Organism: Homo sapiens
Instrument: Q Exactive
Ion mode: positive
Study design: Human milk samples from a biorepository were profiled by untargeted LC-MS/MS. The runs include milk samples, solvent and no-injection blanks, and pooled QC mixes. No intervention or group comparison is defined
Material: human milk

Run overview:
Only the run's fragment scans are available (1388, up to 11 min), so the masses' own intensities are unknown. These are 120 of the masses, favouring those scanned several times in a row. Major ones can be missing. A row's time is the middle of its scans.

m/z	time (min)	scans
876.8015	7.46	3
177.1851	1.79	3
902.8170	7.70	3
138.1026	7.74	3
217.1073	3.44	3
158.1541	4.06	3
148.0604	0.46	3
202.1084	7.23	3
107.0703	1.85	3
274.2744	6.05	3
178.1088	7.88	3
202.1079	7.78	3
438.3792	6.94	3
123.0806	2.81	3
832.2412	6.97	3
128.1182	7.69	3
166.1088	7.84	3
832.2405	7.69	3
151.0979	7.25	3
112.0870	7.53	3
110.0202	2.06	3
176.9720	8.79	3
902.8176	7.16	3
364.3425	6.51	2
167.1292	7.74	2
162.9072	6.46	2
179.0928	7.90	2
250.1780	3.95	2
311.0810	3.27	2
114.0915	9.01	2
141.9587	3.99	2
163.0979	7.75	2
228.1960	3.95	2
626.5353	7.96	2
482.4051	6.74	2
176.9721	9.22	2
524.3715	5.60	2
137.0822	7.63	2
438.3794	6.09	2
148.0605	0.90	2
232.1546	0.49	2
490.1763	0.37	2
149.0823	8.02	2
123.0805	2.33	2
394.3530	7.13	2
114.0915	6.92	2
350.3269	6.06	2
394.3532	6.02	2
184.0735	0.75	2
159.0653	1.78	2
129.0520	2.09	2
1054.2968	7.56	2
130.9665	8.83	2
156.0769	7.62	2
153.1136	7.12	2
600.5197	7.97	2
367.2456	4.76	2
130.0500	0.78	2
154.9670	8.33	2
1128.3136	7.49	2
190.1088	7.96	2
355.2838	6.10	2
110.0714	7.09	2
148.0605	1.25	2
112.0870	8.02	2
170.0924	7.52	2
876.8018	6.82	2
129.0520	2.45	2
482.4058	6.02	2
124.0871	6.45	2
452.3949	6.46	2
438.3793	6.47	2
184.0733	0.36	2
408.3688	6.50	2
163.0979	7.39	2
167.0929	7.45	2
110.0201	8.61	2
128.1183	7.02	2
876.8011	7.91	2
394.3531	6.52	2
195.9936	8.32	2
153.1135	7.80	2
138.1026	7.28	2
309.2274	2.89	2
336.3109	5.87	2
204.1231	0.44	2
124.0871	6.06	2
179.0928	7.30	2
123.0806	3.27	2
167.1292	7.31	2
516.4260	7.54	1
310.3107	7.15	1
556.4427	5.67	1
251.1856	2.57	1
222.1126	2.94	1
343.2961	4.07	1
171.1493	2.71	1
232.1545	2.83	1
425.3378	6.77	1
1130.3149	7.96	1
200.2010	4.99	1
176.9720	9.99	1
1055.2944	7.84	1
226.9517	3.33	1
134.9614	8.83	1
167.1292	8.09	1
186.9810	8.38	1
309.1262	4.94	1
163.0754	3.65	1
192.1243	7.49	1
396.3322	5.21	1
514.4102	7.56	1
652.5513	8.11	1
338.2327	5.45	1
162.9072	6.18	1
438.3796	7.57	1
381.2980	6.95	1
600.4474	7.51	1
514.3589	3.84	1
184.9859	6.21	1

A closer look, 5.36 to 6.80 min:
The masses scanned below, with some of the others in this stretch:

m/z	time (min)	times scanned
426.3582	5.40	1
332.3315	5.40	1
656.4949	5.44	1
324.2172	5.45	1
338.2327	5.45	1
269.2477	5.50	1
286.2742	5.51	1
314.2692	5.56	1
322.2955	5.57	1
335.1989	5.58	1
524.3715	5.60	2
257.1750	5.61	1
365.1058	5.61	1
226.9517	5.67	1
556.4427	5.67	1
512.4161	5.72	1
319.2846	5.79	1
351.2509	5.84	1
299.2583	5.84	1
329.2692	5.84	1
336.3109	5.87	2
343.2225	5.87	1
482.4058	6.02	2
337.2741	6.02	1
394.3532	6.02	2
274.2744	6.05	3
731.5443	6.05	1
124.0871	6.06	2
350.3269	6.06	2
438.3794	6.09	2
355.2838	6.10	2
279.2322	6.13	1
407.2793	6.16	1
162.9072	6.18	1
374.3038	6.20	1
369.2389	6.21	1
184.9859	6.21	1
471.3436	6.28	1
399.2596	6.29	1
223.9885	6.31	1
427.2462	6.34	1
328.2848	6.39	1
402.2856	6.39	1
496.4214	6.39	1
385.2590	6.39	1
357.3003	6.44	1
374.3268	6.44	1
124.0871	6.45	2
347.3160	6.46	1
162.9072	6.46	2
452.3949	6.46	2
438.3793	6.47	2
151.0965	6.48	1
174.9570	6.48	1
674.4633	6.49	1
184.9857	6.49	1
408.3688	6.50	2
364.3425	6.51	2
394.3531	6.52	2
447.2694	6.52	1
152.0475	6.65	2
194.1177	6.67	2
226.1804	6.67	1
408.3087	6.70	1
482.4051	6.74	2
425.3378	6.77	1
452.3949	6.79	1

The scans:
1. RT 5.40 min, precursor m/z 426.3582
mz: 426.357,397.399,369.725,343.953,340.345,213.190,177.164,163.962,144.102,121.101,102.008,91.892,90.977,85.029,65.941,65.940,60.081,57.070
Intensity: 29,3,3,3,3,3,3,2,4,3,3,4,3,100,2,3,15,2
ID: Ion formula C25H48NO4+; adduct and structure open. Estimated probability 1.00. Likely class: Fatty Acyls.
Peak assignments: m/z 426.357 C25H48NO4+ precursor; m/z 85.029 C4H5O2+; m/z 60.081 C3H10N+

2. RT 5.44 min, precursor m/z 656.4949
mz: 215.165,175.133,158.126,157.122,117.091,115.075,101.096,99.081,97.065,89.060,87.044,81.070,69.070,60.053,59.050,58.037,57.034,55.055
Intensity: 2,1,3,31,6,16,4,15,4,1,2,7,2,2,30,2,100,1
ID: C33H70NO11+; most likely C33H66O11 as [M+NH4]+. No structure assigned. Estimated probability 0.96. Likely class: Organooxygen compounds.
Peak assignments: m/z 157.122 C9H17O2+; m/z 117.091 C6H13O2+; m/z 115.075 C6H11O2+; m/z 99.081 C6H11O+; m/z 97.065 C6H9O+; m/z 81.070 C6H9+; m/z 59.050 C3H7O+; m/z 57.034 C3H5O+
Possible structures for C33H66O11 [M+NH4]+ (probability): C=CCOCC(C)OCC(C)OCC(C)OCC(C)OCC(C)OCC(C)OCC(C)OCC(C)OCC(C)OCC(C)O (in silico) (0.10); C=CCOC(C)COC(C)COC(C)COC(C)COC(C)COC(C)COC(C)COC(C)COC(C)COC(C)CO (in silico) (0.08); CCC(C)(C)C(=O)OCC(C)OCC(C)OCC(C)OCC(C)OCC(C)OCC(C)OCC(C)OCC(C)OCC(C)O (0.03); C=CCOCCCOCCCOCCCOCCCOCCCOCCCOCCCOCCCOCCCOCC(C)O (0.03); not listed (0.76)

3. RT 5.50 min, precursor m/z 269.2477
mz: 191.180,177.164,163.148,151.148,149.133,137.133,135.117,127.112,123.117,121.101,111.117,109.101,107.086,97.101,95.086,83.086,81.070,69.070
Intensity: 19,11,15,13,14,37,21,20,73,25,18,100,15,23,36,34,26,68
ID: Ion formula C17H33O2+; adduct and structure open. Estimated probability 1.00.
Peak assignments: m/z 191.180 C14H23+; m/z 151.148 C11H19+; m/z 137.133 C10H17+; m/z 135.117 C10H15+; m/z 127.112 C8H15O+; m/z 123.117 C9H15+; m/z 121.101 C9H13+; m/z 111.117 C8H15+; m/z 109.101 C8H13+; m/z 107.086 C8H11+; m/z 97.101 C7H13+; m/z 95.086 C7H11+; m/z 83.086 C6H11+; m/z 81.070 C6H9+; m/z 69.070 C5H9+

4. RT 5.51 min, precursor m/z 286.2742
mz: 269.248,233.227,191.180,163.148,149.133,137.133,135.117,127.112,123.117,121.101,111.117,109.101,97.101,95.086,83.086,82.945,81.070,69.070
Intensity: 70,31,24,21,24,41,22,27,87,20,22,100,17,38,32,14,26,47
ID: C17H36NO2+; most likely C17H32O2 as [M+NH4]+. No structure assigned. Estimated probability 0.95.
Peak assignments: m/z 269.248 C17H33O2+ loss of NH3; m/z 233.227 C17H29+ loss of 2 H2O + NH3; m/z 191.180 C14H23+; m/z 149.133 C11H17+; m/z 137.133 C10H17+; m/z 135.117 C10H15+; m/z 127.112 C8H15O+; m/z 123.117 C9H15+; m/z 121.101 C9H13+; m/z 111.117 C8H15+; m/z 109.101 C8H13+; m/z 97.101 C7H13+; m/z 95.086 C7H11+; m/z 83.086 C6H11+; m/z 81.070 C6H9+; m/z 69.070 C5H9+

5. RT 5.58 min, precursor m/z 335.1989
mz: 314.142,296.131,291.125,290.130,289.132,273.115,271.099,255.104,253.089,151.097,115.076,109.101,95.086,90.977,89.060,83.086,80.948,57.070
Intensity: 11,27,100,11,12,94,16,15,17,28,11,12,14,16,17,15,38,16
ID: Tentative composition C18H32KO3+. Another ion of the same compound would help confirm this. Some main peaks are unassigned, so the spectrum may be mixed.

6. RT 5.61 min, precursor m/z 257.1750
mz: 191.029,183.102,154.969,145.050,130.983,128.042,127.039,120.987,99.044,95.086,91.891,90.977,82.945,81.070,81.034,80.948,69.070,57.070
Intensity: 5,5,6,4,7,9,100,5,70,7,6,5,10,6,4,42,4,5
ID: C14H25O4+; most likely C14H24O4 as [M+H]+. No structure assigned. Estimated probability 0.92.
Peak assignments: m/z 183.102 C10H15O3+ loss of C4H10O; m/z 145.050 C6H9O4+; m/z 127.039 C6H7O3+; m/z 99.044 C5H7O2+; m/z 95.086 C7H11+; m/z 81.070 C6H9+; m/z 57.070 C4H9+

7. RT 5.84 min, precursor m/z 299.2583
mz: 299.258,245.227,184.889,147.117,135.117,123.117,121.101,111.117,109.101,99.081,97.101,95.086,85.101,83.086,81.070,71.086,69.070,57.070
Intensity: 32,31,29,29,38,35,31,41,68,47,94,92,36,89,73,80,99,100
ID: Ion formula C18H35O3+; adduct and structure open. Estimated probability 1.00.
Peak assignments: m/z 299.258 C18H35O3+ precursor; m/z 245.227 C18H29+ loss of 3 H2O; m/z 147.117 C11H15+; m/z 135.117 C10H15+; m/z 123.117 C9H15+; m/z 121.101 C9H13+; m/z 111.117 C8H15+; m/z 109.101 C8H13+; m/z 99.081 C6H11O+; m/z 97.101 C7H13+; m/z 95.086 C7H11+; m/z 85.101 C6H13+; m/z 83.086 C6H11+; m/z 81.070 C6H9+; m/z 71.086 C5H11+; m/z 69.070 C5H9+; m/z 57.070 C4H9+

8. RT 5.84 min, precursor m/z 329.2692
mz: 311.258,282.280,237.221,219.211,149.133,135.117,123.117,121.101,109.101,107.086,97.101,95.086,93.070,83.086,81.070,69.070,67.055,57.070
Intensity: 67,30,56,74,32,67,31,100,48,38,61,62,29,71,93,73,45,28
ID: [M+H]+ of MG 16:1, C19H36O4. Estimated probability 0.97.
Peak assignments: m/z 311.258 C19H35O3+ loss of H2O; m/z 237.221 C16H29O+ loss of C3H8O3; m/z 219.211 C16H27+; m/z 149.133 C11H17+; m/z 135.117 C10H15+; m/z 123.117 C9H15+; m/z 121.101 C9H13+; m/z 109.101 C8H13+; m/z 107.086 C8H11+; m/z 97.101 C7H13+; m/z 95.086 C7H11+; m/z 93.070 C7H9+; m/z 83.086 C6H11+; m/z 81.070 C6H9+; m/z 69.070 C5H9+; m/z 67.055 C5H7+; m/z 57.070 C4H9+

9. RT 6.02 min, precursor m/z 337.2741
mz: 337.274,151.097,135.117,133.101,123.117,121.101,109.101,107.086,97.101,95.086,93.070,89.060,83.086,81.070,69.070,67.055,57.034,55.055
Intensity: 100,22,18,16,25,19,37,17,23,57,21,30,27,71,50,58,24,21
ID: Ion formula C21H37O3+; adduct and structure open. Estimated probability 1.00.
Peak assignments: m/z 337.274 C21H37O3+ precursor; m/z 135.117 C10H15+; m/z 133.101 C10H13+; m/z 123.117 C9H15+; m/z 121.101 C9H13+; m/z 109.101 C8H13+; m/z 107.086 C8H11+; m/z 97.101 C7H13+; m/z 95.086 C7H11+; m/z 93.070 C7H9+; m/z 83.086 C6H11+; m/z 81.070 C6H9+; m/z 69.070 C5H9+; m/z 67.055 C5H7+; m/z 57.034 C3H5O+; m/z 55.055 C4H7+

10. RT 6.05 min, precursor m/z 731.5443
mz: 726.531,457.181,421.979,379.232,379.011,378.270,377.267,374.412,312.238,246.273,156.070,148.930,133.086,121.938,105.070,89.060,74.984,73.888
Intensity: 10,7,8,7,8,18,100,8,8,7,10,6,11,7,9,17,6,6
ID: Probably MG 18:2, C21H38O4, as [2M+Na]+. Another ion of the same compound would help confirm this. Estimated probability 0.75.
Peak assignments: m/z 379.232 C18H35O8+; m/z 377.267 C21H38NaO4+; m/z 105.070 C8H9+; m/z 74.984 C3NaO+

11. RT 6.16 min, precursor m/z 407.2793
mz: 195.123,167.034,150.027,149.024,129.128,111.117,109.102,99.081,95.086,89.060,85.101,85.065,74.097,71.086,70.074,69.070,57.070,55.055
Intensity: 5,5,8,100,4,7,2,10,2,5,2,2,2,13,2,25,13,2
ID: C24H39O5+; most likely C24H38O5 as [M+H]+. No structure assigned. Estimated probability 0.95.
Peak assignments: m/z 195.123 C8H19O5+; m/z 167.034 C8H7O4+; m/z 149.024 C8H5O3+; m/z 129.128 C8H17O+; m/z 111.117 C8H15+; m/z 99.081 C6H11O+; m/z 71.086 C5H11+; m/z 69.070 C5H9+; m/z 57.070 C4H9+

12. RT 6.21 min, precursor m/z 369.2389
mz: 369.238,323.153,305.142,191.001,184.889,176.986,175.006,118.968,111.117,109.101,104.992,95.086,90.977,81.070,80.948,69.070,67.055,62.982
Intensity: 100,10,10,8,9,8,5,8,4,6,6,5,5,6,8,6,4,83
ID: Fragments with one fitting formula: 111.117 C8H15+, 109.101 C8H13+, 95.086 C7H11+, 81.070 C6H9+, 69.070 C5H9+, 67.055 C5H7+. Formula: undetermined. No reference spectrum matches.

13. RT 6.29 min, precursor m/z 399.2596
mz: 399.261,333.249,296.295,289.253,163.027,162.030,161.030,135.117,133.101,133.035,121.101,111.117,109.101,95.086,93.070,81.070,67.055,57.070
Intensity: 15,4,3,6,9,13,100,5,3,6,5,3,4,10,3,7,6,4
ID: Fragments with one fitting formula: 121.101 C9H13+, 95.086 C7H11+, 81.070 C6H9+, 67.055 C5H7+. Formula: undetermined. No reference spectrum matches.

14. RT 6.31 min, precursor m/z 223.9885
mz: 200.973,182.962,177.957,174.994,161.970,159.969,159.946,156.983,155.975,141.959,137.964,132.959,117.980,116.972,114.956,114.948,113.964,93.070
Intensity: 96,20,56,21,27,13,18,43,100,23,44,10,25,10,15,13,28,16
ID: Reads as inorganic or metal-containing ion. Estimated probability 0.80.

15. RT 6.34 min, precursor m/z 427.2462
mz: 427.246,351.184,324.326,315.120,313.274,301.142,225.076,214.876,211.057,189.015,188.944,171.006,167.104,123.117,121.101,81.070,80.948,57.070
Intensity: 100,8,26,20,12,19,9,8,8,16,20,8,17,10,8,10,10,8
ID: Ion formula C24H36NaO5+; adduct and structure open. Another ion of the same compound would help confirm this. Estimated probability 0.93.
Peak assignments: m/z 427.246 C24H36NaO5+ precursor; m/z 315.120 C16H20NaO5+; m/z 301.142 C16H22NaO4+; m/z 225.076 C11H13O5+; m/z 211.057 C8H12NaO5+; m/z 189.015 C8H6NaO4+; m/z 167.104 C8H16NaO2+; m/z 123.117 C9H15+; m/z 121.101 C9H13+; m/z 81.070 C6H9+; m/z 57.070 C4H9+

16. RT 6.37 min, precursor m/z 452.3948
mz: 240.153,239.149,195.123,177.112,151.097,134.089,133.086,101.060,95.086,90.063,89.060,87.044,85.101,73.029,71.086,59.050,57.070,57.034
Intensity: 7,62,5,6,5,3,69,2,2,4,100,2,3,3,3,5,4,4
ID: Likely CCCCCCCCCCCCCCOCCOCCOCCOCCOCCO or a close isomer (C24H50O6, [M+NH4]+). Estimated probability 0.74. Likely class: Organooxygen compounds.
Peak assignments: m/z 239.149 C10H23O6+; m/z 195.123 C8H19O5+; m/z 151.097 C6H15O4+; m/z 59.050 C3H7O+

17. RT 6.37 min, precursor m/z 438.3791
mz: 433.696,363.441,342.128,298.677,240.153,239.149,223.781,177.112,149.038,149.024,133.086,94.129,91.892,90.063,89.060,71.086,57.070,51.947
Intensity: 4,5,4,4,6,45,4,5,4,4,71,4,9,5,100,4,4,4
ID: C23H52NO6+; most likely C23H48O6 as [M+NH4]+. No structure assigned. Estimated probability 0.88.
Peak assignments: m/z 239.149 C10H23O6+; m/z 71.086 C5H11+; m/z 57.070 C4H9+
Possible structures for C23H48O6 [M+NH4]+ (probability): 2-[2-[2-[2-(2-tridecoxyethoxy)ethoxy]ethoxy]ethoxy]ethanol, CCCCCCCCCCCCCOCCOCCOCCOCCOCCO (0.13); CCCCCCCCCCCC(C)OCCOCCOCCOCCOCCO (in silico) (0.08); CCCCCCCC(CCCCC)OCCOCCOCCOCCOCCO (0.03); not listed (0.76)

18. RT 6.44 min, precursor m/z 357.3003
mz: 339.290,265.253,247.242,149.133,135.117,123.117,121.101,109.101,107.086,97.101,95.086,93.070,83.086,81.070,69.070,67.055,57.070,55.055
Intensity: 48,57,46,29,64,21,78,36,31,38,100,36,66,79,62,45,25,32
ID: A weak lead: MG 18:1, C21H40O4, [M+H]+. Estimated probability 0.50.
Peak assignments: m/z 339.290 C21H39O3+ loss of H2O; m/z 265.253 C18H33O+ loss of C3H8O3; m/z 247.242 C18H31+; m/z 149.133 C11H17+; m/z 135.117 C10H15+; m/z 123.117 C9H15+; m/z 121.101 C9H13+; m/z 109.101 C8H13+; m/z 107.086 C8H11+; m/z 97.101 C7H13+; m/z 95.086 C7H11+; m/z 93.070 C7H9+; m/z 83.086 C6H11+; m/z 81.070 C6H9+; m/z 69.070 C5H9+; m/z 67.055 C5H7+; m/z 57.070 C4H9+; m/z 55.055 C4H7+

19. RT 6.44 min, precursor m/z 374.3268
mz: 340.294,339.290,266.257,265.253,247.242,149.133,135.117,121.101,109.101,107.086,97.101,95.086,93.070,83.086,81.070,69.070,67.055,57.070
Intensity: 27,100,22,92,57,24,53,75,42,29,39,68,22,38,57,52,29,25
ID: Comes out with scan 18, and the two masses fit one molecule, C21H40O4, as [M+H]+ there and [M+NH4]+ here. So this ion is probably C21H44NO4+.
Peak assignments: m/z 339.290 C21H39O3+ loss of H2O + NH3; m/z 265.253 C18H33O+; m/z 247.242 C18H31+; m/z 149.133 C11H17+; m/z 135.117 C10H15+; m/z 121.101 C9H13+; m/z 109.101 C8H13+; m/z 107.086 C8H11+; m/z 97.101 C7H13+; m/z 95.086 C7H11+; m/z 93.070 C7H9+; m/z 83.086 C6H11+; m/z 81.070 C6H9+; m/z 69.070 C5H9+; m/z 67.055 C5H7+; m/z 57.070 C4H9+

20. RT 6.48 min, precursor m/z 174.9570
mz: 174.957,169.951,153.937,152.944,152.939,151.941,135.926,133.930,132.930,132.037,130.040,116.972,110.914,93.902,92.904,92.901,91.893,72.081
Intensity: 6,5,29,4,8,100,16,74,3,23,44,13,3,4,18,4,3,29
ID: Reads as inorganic or metal-containing ion. Estimated probability 0.80.

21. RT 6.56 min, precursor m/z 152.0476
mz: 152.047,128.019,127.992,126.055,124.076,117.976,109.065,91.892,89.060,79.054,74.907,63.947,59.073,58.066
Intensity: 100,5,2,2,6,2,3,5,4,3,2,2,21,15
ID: Fragments with one fitting formula: 89.060 C4H9O2+, 79.054 C6H7+. Formula: undetermined. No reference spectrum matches.

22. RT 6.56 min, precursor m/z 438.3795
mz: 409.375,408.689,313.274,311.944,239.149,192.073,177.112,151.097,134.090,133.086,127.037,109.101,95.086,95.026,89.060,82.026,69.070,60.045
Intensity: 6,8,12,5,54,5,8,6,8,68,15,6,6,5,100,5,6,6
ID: C23H52NO6+; most likely C23H48O6 as [M+NH4]+. No structure assigned. Estimated probability 0.87. Likely class: Organooxygen compounds.
Peak assignments: m/z 239.149 C10H23O6+; m/z 151.097 C6H15O4+; m/z 109.101 C8H13+; m/z 95.086 C7H11+; m/z 69.070 C5H9+
Possible structures for C23H48O6 [M+NH4]+ (probability): 2-[2-[2-[2-(2-tridecoxyethoxy)ethoxy]ethoxy]ethoxy]ethanol, CCCCCCCCCCCCCOCCOCCOCCOCCOCCO (0.13); CCCCCCCCCCCC(C)OCCOCCOCCOCCOCCO (in silico) (0.08); CCCCCCCC(CCCCC)OCCOCCOCCOCCOCCO (0.03); not listed (0.76)

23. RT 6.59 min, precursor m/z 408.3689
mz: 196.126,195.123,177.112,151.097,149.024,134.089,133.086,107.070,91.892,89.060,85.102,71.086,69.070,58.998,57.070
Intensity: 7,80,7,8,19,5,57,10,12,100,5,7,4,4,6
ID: [M+NH4]+ of C22H46O5; a weak lead is 2-[2-[2-(2-tetradecoxyethoxy)ethoxy]ethoxy]ethanol, CCCCCCCCCCCCCCOCCOCCOCCOCCO or something close to it. Estimated probability 0.63. Likely class: Organooxygen compounds.
Peak assignments: m/z 195.123 C8H19O5+; m/z 151.097 C6H15O4+; m/z 107.070 C4H11O3+; m/z 85.102 C6H13+; m/z 71.086 C5H11+; m/z 69.070 C5H9+; m/z 57.070 C4H9+

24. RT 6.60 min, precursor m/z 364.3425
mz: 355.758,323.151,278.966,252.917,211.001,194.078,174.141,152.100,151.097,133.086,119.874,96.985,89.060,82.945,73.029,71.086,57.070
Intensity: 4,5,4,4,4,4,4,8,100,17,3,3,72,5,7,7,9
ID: [M+NH4]+ of C20H42O4; a weak lead is 2-[2-(2-tetradecoxyethoxy)ethoxy]ethanol, CCCCCCCCCCCCCCOCCOCCOCCO or something close to it. Estimated probability 0.50. Likely class: Organooxygen compounds.
Peak assignments: m/z 151.097 C6H15O4+; m/z 73.029 C3H5O2+; m/z 71.086 C5H11+; m/z 57.070 C4H9+

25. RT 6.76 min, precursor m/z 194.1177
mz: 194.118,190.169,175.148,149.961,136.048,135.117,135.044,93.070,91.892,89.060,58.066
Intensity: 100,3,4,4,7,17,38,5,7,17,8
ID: Tentative composition C11H16NO2+. Estimated probability 0.80.
Peak assignments: m/z 194.118 C11H16NO2+ precursor; m/z 135.117 C10H15+ loss of CHNO2; m/z 135.044 C8H7O2+ loss of C3H9N; m/z 93.070 C7H9+; m/z 58.066 C3H8N+

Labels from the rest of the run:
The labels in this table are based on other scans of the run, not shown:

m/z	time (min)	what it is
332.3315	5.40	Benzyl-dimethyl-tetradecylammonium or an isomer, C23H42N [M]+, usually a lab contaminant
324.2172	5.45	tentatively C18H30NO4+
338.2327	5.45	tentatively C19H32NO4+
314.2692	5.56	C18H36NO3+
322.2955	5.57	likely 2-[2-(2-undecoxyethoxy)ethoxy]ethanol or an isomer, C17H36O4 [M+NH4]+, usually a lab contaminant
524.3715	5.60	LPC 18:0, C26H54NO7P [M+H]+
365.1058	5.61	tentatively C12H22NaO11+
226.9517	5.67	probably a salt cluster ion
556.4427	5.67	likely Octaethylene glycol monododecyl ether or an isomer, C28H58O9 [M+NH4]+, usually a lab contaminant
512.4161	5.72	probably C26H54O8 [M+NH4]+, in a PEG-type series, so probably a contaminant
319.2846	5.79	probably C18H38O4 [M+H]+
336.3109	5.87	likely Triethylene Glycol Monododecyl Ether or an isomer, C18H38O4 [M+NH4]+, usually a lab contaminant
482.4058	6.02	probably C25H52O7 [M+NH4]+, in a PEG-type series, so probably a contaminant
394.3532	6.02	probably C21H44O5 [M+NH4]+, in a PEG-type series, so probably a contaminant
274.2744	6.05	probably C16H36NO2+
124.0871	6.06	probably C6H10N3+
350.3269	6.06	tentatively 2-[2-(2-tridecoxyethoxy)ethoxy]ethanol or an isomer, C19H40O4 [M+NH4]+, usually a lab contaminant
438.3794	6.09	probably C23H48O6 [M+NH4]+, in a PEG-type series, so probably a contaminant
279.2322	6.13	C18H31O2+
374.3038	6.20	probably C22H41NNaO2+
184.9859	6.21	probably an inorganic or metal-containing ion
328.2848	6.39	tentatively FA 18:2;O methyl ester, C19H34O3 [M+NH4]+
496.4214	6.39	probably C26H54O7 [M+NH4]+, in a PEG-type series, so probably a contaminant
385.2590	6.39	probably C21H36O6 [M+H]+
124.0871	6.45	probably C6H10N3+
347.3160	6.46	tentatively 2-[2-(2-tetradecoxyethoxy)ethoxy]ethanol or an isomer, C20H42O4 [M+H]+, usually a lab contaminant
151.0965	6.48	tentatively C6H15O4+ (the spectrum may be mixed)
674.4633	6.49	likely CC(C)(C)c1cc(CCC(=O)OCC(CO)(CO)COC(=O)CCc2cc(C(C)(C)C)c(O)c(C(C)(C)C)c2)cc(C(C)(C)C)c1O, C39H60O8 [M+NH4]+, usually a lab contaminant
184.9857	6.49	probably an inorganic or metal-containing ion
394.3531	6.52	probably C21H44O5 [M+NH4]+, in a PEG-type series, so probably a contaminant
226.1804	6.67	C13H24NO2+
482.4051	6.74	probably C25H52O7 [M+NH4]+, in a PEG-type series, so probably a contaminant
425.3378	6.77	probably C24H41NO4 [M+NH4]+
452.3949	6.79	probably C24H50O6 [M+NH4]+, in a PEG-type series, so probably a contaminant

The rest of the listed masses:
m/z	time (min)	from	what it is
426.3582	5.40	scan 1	C25H48NO4+
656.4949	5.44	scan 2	probably C33H66O11 [M+NH4]+
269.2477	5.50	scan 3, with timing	probably [M+H]+ of the molecule that gives 286.2742 (C17H32O2)
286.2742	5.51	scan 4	probably C17H32O2 [M+NH4]+
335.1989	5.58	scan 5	tentatively C18H32KO3+ (the spectrum may be mixed)
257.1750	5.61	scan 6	probably C14H24O4 [M+H]+
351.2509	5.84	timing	probably [M+Na]+ of the molecule that gives 329.2692 (MG 16:1)
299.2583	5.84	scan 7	C18H35O3+
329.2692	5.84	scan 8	MG 16:1, C19H36O4 [M+H]+
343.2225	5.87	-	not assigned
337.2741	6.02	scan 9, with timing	probably [M+H-H2O]+ of the molecule that gives 731.5443 (likely MG 18:2)
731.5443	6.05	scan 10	likely MG 18:2, C21H38O4 [2M+Na]+
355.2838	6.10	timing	probably [M+H]+ of the molecule that gives 731.5443 (likely MG 18:2)
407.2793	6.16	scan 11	probably C24H38O5 [M+H]+
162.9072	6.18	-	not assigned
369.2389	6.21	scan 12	not assigned
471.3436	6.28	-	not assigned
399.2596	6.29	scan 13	not assigned
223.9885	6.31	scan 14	probably an inorganic or metal-containing ion
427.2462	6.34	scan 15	probably C24H36NaO5+
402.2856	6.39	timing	probably [M+NH4]+ of the molecule that gives 385.2590 (C21H36O6)
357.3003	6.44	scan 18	tentatively MG 18:1, C21H40O4 [M+H]+
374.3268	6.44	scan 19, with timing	probably [M+NH4]+ of the molecule that gives 357.3003 (tentatively MG 18:1)
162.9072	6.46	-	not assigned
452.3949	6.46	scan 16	likely CCCCCCCCCCCCCCOCCOCCOCCOCCOCCO or an isomer, C24H50O6 [M+NH4]+, usually a lab contaminant
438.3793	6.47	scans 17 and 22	probably C23H48O6 [M+NH4]+, in a PEG-type series, so probably a contaminant
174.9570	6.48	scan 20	probably an inorganic or metal-containing ion
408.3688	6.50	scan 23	tentatively 2-[2-[2-(2-tetradecoxyethoxy)ethoxy]ethoxy]ethanol or an isomer, C22H46O5 [M+NH4]+, usually a lab contaminant
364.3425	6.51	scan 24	tentatively 2-[2-(2-tetradecoxyethoxy)ethoxy]ethanol or an isomer, C20H42O4 [M+NH4]+, usually a lab contaminant
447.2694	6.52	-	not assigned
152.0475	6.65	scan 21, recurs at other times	not assigned (perhaps background, or a peak's tail)
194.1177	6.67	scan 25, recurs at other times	tentatively C11H16NO2+ (perhaps background, or a peak's tail)
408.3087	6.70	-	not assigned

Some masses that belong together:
- At 5.51 min, 2 masses probably come from one molecule, C17H32O2: 286.2742 [M+NH4]+ and 269.2477 [M+H]+.
- At 5.84 min, 2 masses probably come from one molecule, MG 16:1 (C19H36O4): 329.2692 [M+H]+ and 351.2509 [M+Na]+.
- At 6.05 min, 3 masses probably come from one molecule, likely MG 18:2 (C21H38O4): 731.5443 [2M+Na]+, 355.2838 [M+H]+ and 337.2741 [M+H-H2O]+.
- At 6.39 min, 2 masses probably come from one molecule, C21H36O6: 385.2590 [M+H]+ and 402.2856 [M+NH4]+.
- At 6.44 min, 2 masses probably come from one molecule, tentatively MG 18:1 (C21H40O4): 357.3003 [M+H]+ and 374.3268 [M+NH4]+.